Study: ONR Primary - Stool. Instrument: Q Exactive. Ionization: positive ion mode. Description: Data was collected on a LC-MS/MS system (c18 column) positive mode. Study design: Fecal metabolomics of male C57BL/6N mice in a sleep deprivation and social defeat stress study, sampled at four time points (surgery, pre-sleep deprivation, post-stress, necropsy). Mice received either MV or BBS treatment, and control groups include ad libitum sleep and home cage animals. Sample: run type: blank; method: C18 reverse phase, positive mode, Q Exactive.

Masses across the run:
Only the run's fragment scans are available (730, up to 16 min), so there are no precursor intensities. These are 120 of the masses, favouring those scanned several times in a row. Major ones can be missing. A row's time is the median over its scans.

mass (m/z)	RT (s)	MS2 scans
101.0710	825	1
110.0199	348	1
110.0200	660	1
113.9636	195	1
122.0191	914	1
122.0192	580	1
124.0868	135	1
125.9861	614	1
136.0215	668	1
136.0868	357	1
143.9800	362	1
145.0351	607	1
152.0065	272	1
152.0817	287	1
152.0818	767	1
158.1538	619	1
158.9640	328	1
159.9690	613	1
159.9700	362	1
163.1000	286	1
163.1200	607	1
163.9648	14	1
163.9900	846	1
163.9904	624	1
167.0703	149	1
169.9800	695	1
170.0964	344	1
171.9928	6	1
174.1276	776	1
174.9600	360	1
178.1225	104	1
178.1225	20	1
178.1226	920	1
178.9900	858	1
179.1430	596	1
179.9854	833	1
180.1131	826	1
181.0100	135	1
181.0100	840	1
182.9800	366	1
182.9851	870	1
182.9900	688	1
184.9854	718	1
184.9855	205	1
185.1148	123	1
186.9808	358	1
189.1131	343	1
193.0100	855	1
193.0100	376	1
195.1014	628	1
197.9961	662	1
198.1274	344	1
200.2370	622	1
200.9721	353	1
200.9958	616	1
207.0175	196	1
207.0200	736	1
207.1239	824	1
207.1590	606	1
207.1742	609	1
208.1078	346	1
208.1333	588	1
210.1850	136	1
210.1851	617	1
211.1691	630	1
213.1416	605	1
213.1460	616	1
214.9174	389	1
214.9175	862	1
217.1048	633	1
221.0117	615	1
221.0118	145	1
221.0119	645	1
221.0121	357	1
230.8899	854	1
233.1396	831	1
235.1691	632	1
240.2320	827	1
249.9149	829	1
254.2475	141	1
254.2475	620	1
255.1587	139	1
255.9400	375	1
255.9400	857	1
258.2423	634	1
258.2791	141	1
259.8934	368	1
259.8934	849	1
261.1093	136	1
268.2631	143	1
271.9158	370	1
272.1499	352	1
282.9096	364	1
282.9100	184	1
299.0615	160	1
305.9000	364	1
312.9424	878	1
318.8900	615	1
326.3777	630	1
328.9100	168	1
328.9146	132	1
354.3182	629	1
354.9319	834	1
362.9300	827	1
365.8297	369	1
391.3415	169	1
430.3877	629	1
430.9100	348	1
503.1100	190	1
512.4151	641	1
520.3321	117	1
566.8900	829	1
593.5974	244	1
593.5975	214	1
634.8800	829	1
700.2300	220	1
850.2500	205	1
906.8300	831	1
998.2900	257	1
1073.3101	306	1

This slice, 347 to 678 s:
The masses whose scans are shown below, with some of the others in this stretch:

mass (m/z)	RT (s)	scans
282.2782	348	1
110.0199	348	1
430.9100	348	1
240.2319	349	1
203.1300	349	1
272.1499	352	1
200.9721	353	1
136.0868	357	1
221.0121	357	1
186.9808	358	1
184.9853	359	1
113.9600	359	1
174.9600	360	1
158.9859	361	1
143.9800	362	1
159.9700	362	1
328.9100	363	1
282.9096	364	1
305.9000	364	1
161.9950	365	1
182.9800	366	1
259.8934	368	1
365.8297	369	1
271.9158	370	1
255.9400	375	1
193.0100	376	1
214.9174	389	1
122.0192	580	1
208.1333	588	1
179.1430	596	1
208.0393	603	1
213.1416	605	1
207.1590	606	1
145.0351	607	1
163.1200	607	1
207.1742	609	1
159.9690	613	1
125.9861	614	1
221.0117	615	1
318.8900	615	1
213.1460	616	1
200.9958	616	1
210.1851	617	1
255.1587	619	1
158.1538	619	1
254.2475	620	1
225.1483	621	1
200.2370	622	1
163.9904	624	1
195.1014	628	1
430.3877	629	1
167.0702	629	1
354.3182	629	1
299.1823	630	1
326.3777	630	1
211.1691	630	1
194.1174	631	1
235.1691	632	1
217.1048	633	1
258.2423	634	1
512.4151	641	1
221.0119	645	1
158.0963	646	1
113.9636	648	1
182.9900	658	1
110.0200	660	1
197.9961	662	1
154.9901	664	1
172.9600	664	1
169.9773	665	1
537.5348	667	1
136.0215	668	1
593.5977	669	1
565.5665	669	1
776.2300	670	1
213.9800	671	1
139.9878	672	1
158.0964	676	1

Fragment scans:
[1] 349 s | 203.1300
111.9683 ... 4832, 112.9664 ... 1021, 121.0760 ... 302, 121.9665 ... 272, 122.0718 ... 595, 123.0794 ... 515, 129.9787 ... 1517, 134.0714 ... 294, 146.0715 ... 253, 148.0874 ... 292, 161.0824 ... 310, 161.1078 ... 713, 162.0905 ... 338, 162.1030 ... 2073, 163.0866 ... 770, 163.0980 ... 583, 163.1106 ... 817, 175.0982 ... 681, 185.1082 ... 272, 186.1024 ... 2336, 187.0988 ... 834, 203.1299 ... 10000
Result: Ion formula C11H15N4+; adduct and structure open. A better scan would help confirm this.

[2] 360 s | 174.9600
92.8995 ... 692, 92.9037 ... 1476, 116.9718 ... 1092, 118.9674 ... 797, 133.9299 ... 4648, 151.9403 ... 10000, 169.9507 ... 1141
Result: Likely inorganic or metal-containing ion.

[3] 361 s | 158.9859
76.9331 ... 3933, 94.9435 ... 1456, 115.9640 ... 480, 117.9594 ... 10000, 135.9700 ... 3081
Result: Likely inorganic or metal-containing ion.

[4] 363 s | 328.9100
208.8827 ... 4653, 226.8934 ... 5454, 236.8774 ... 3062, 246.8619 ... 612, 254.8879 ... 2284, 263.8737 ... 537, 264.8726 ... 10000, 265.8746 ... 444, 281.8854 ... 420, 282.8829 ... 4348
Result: Likely inorganic or metal-containing ion.

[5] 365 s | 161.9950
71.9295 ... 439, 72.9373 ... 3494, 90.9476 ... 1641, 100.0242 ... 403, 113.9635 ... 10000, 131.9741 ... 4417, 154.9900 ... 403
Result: Likely inorganic or metal-containing ion.

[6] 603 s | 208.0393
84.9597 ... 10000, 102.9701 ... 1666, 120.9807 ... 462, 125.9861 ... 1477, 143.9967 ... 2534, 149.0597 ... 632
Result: Reads as calcium adduct ion (CaC7H10N3O2+).

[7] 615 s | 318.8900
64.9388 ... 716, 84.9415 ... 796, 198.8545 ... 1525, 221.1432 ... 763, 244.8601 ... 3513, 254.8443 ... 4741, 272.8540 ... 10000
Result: Likely inorganic or metal-containing ion.

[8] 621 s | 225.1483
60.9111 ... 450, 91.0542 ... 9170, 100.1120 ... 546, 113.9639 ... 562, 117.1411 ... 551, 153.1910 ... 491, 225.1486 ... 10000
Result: C13H21O3+; most likely C13H20O3 as [M+H]+. No structure assigned.
Annotated peaks: 225.1486: C13H21O3+ (precursor) | 91.0542: C7H7+

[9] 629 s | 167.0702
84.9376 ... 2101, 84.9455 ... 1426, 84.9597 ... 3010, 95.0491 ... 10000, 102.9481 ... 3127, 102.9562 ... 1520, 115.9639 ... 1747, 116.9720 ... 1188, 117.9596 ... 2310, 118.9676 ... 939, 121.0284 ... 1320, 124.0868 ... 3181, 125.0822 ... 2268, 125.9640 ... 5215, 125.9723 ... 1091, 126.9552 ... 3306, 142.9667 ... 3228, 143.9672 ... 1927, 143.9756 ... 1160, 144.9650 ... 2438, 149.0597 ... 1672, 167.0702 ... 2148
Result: Tentatively 4-ethoxybenzoic acid, CCOc1ccc(C(=O)O)cc1 or a related isomer (C9H10O3, [M+H]+). Much of the strong signal is not assigned to this ion.

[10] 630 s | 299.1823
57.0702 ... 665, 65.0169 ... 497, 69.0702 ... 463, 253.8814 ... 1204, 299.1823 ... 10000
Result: Ion formula C14H28NaO5+; adduct and structure open. This ion alone may not settle the call.

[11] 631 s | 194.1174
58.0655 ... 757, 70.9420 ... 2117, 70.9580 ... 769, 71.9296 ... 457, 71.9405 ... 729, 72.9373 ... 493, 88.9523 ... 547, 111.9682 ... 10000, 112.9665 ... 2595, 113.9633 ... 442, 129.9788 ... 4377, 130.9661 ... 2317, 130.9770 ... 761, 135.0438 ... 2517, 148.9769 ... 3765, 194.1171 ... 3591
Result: C11H16NO2+; most likely C11H16NO2 as [M]+. No structure assigned. Much of the strong signal is not assigned to this ion.

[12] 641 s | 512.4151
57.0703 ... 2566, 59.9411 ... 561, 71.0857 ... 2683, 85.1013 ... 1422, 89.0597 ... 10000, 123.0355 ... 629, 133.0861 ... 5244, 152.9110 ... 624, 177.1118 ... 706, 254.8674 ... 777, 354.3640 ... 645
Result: Tentatively Dodecylheptaglycol, CCCCCCCCCCCCOCCOCCOCCOCCOCCOCCOCCO or a related isomer (C26H54O8, [M+NH4]+). Likely class: Organooxygen compounds.
Annotated peaks: 177.1118: C8H17O4+ | 133.0861: C6H13O3+ | 89.0597: C4H9O2+ | 85.1013: C6H13+ | 71.0857: C5H11+ | 57.0703: C4H9+

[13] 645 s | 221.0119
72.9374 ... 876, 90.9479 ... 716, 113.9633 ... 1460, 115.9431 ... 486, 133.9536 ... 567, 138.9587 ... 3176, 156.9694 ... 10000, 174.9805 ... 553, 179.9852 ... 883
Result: Likely inorganic or metal-containing ion.

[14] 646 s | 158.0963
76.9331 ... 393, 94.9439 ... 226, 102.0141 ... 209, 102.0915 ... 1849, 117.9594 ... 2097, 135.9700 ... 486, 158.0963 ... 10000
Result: Likely inorganic or metal-containing ion. A better scan would help confirm this.

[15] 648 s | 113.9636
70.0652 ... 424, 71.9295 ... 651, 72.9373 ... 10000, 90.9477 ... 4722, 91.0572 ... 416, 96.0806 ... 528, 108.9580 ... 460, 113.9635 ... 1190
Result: Reads as iron adduct ion (FeC2H4NO+).

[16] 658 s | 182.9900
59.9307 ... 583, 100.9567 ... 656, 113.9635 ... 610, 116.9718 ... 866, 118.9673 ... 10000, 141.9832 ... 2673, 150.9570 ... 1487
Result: Likely inorganic or metal-containing ion.

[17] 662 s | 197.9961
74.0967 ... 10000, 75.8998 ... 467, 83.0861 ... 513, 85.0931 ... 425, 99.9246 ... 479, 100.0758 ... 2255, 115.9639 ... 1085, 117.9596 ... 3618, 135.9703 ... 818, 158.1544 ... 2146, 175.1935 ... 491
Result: Likely inorganic or metal-containing ion. A better scan would help confirm this.

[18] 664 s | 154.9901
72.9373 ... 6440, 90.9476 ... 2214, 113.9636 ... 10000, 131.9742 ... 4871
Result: Likely inorganic or metal-containing ion.

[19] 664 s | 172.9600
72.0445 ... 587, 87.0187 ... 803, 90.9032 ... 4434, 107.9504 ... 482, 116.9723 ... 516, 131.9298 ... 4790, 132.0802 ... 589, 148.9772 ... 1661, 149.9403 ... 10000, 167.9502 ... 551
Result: Likely inorganic or metal-containing ion.

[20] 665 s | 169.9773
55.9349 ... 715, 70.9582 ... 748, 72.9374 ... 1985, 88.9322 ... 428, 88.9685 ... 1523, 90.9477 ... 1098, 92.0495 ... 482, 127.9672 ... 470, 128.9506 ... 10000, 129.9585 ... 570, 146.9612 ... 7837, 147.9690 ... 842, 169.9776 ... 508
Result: Likely inorganic or metal-containing ion.

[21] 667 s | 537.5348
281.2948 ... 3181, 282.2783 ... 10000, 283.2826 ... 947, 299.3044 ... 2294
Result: Tentatively N-[2-(hexadecanoylamino)ethyl]hexadecanamide, CCCCCCCCCCCCCCCC(=O)NCCNC(=O)CCCCCCCCCCCCCCC or a related isomer (C34H68N2O2, [M+H]+). Likely class: Fatty Acyls.
Annotated peaks: 299.3044: C18H39N2O+ | 282.2783: C18H36NO+ | 281.2948: C18H37N2+
Ranked candidates for C34H68N2O2 [M+H]+: N-[2-(hexadecanoylamino)ethyl]hexadecanamide, CCCCCCCCCCCCCCCC(=O)NCCNC(=O)CCCCCCCCCCCCCCC (39%) | not listed (61%)

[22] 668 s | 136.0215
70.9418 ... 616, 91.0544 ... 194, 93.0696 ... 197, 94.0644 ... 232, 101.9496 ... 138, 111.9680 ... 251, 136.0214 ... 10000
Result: Likely inorganic or metal-containing ion. A better scan would help confirm this.

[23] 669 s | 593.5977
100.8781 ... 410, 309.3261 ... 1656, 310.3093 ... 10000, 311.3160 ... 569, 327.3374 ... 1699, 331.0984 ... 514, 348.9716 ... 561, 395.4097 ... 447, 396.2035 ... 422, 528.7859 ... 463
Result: Tentatively CCCCCCCCCCCCCCCCCC(=O)NCCNC(=O)CCCCCCCCCCCCCCCCC or a related isomer (C38H76N2O2, [M+H]+). Likely class: Fatty Acyls.
Annotated peaks: 327.3374: C20H43N2O+ | 310.3093: C20H40NO+ | 309.3261: C20H41N2+
Ranked candidates for C38H76N2O2 [M+H]+: CCCCCCCCCCCCCCCCCC(=O)NCCNC(=O)CCCCCCCCCCCCCCCCC (46%) | not listed (54%)

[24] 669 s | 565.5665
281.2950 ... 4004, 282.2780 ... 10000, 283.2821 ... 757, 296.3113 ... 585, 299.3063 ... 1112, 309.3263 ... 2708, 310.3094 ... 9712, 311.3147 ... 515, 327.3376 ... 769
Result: Tentatively N-[2-(hexadecanoylamino)ethyl]octadecanamide, CCCCCCCCCCCCCCCCCC(=O)NCCNC(=O)CCCCCCCCCCCCCCC or a related isomer (C36H72N2O2, [M+H]+). Likely class: Fatty Acyls.
Annotated peaks: 327.3376: C20H43N2O+ | 310.3094: C20H40NO+ | 309.3263: C20H41N2+ | 299.3063: C18H39N2O+ | 282.2780: C18H36NO+ | 281.2950: C18H37N2+
Ranked candidates for C36H72N2O2 [M+H]+: N-[2-(hexadecanoylamino)ethyl]octadecanamide, CCCCCCCCCCCCCCCCCC(=O)NCCNC(=O)CCCCCCCCCCCCCCC (43%) | not listed (57%)

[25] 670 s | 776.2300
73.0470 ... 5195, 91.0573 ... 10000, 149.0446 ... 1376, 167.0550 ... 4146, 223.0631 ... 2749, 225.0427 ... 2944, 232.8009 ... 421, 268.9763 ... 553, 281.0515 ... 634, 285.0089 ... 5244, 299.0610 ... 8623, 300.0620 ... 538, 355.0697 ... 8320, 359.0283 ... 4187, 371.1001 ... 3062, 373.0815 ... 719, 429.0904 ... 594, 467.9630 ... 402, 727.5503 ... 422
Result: Likely siloxane background ion.

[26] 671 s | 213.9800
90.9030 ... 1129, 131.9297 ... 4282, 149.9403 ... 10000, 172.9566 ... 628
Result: Likely inorganic or metal-containing ion.

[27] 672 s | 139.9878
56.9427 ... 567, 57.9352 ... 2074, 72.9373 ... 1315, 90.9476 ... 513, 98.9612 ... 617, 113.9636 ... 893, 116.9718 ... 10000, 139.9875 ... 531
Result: Likely inorganic or metal-containing ion.

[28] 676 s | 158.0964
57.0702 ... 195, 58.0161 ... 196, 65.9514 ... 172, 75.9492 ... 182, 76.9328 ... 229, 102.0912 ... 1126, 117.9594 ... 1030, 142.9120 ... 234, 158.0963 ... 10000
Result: Likely inorganic or metal-containing ion. A better scan would help confirm this.

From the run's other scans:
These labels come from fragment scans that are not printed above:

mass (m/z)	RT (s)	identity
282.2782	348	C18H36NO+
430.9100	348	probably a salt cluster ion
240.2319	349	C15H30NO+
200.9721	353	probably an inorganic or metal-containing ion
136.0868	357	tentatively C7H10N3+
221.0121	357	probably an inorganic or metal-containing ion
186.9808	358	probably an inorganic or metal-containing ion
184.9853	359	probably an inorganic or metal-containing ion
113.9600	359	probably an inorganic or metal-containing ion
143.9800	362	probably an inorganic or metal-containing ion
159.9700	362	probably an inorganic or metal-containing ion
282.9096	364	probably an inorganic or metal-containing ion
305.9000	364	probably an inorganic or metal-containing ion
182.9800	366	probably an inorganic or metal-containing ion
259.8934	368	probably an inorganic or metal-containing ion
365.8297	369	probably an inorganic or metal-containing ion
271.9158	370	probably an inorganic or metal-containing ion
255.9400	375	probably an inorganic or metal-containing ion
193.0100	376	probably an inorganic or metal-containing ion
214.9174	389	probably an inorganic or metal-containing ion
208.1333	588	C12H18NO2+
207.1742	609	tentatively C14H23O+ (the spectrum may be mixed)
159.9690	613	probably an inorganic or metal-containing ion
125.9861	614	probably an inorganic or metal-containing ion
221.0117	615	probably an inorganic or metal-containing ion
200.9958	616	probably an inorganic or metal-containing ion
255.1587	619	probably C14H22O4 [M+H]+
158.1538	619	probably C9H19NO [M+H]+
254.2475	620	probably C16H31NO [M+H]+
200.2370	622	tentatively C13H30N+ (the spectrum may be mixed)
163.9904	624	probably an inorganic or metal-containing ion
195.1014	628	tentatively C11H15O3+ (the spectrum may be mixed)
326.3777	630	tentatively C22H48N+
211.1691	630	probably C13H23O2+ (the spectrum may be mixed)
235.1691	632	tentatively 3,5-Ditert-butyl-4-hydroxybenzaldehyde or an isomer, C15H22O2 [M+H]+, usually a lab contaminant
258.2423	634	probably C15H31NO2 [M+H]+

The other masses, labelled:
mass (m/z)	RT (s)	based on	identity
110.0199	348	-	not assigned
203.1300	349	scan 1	probably C11H15N4+
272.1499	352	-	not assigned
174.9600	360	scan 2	probably an inorganic or metal-containing ion
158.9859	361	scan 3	probably an inorganic or metal-containing ion
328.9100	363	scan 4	probably an inorganic or metal-containing ion
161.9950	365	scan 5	probably an inorganic or metal-containing ion
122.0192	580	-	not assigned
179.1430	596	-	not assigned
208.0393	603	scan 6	probably a calcium adduct ion
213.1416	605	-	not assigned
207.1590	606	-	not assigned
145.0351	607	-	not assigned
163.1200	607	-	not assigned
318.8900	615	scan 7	probably an inorganic or metal-containing ion
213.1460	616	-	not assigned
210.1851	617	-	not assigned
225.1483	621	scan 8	probably C13H20O3 [M+H]+
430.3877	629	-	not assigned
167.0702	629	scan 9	tentatively 4-ethoxybenzoic acid or an isomer, C9H10O3 [M+H]+ (the spectrum may be mixed)
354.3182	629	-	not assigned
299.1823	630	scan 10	probably C14H28NaO5+
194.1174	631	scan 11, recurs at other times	probably C11H16NO2 [M]+ (the spectrum may be mixed) (perhaps background, or a peak's tail)
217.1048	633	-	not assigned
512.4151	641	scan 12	tentatively Dodecylheptaglycol or an isomer, C26H54O8 [M+NH4]+, usually a lab contaminant
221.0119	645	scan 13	probably an inorganic or metal-containing ion
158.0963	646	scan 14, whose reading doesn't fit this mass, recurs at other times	not assigned (perhaps background, or a peak's tail)
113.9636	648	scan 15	probably an iron adduct ion
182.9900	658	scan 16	probably an inorganic or metal-containing ion
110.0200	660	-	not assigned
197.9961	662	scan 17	probably an inorganic or metal-containing ion
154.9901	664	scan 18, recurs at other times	probably an inorganic or metal-containing ion (perhaps background, or a peak's tail)
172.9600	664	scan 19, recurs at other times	probably an inorganic or metal-containing ion (perhaps background, or a peak's tail)
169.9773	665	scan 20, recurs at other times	probably an inorganic or metal-containing ion (perhaps background, or a peak's tail)
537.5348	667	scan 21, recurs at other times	tentatively N-[2-(hexadecanoylamino)ethyl]hexadecanamide or an isomer, C34H68N2O2 [M+H]+, usually a lab contaminant (perhaps background, or a peak's tail)
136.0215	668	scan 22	probably an inorganic or metal-containing ion
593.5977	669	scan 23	tentatively CCCCCCCCCCCCCCCCCC(=O)NCCNC(=O)CCCCCCCCCCCCCCCCC or an isomer, C38H76N2O2 [M+H]+, usually a lab contaminant
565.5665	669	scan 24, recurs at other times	tentatively N-[2-(hexadecanoylamino)ethyl]octadecanamide or an isomer, C36H72N2O2 [M+H]+, usually a lab contaminant (perhaps background, or a peak's tail)
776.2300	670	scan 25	probably a siloxane background ion
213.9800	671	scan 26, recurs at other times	probably an inorganic or metal-containing ion (perhaps background, or a peak's tail)
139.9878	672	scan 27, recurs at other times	probably an inorganic or metal-containing ion (perhaps background, or a peak's tail)
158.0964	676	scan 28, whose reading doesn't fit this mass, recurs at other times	not assigned (perhaps background, or a peak's tail)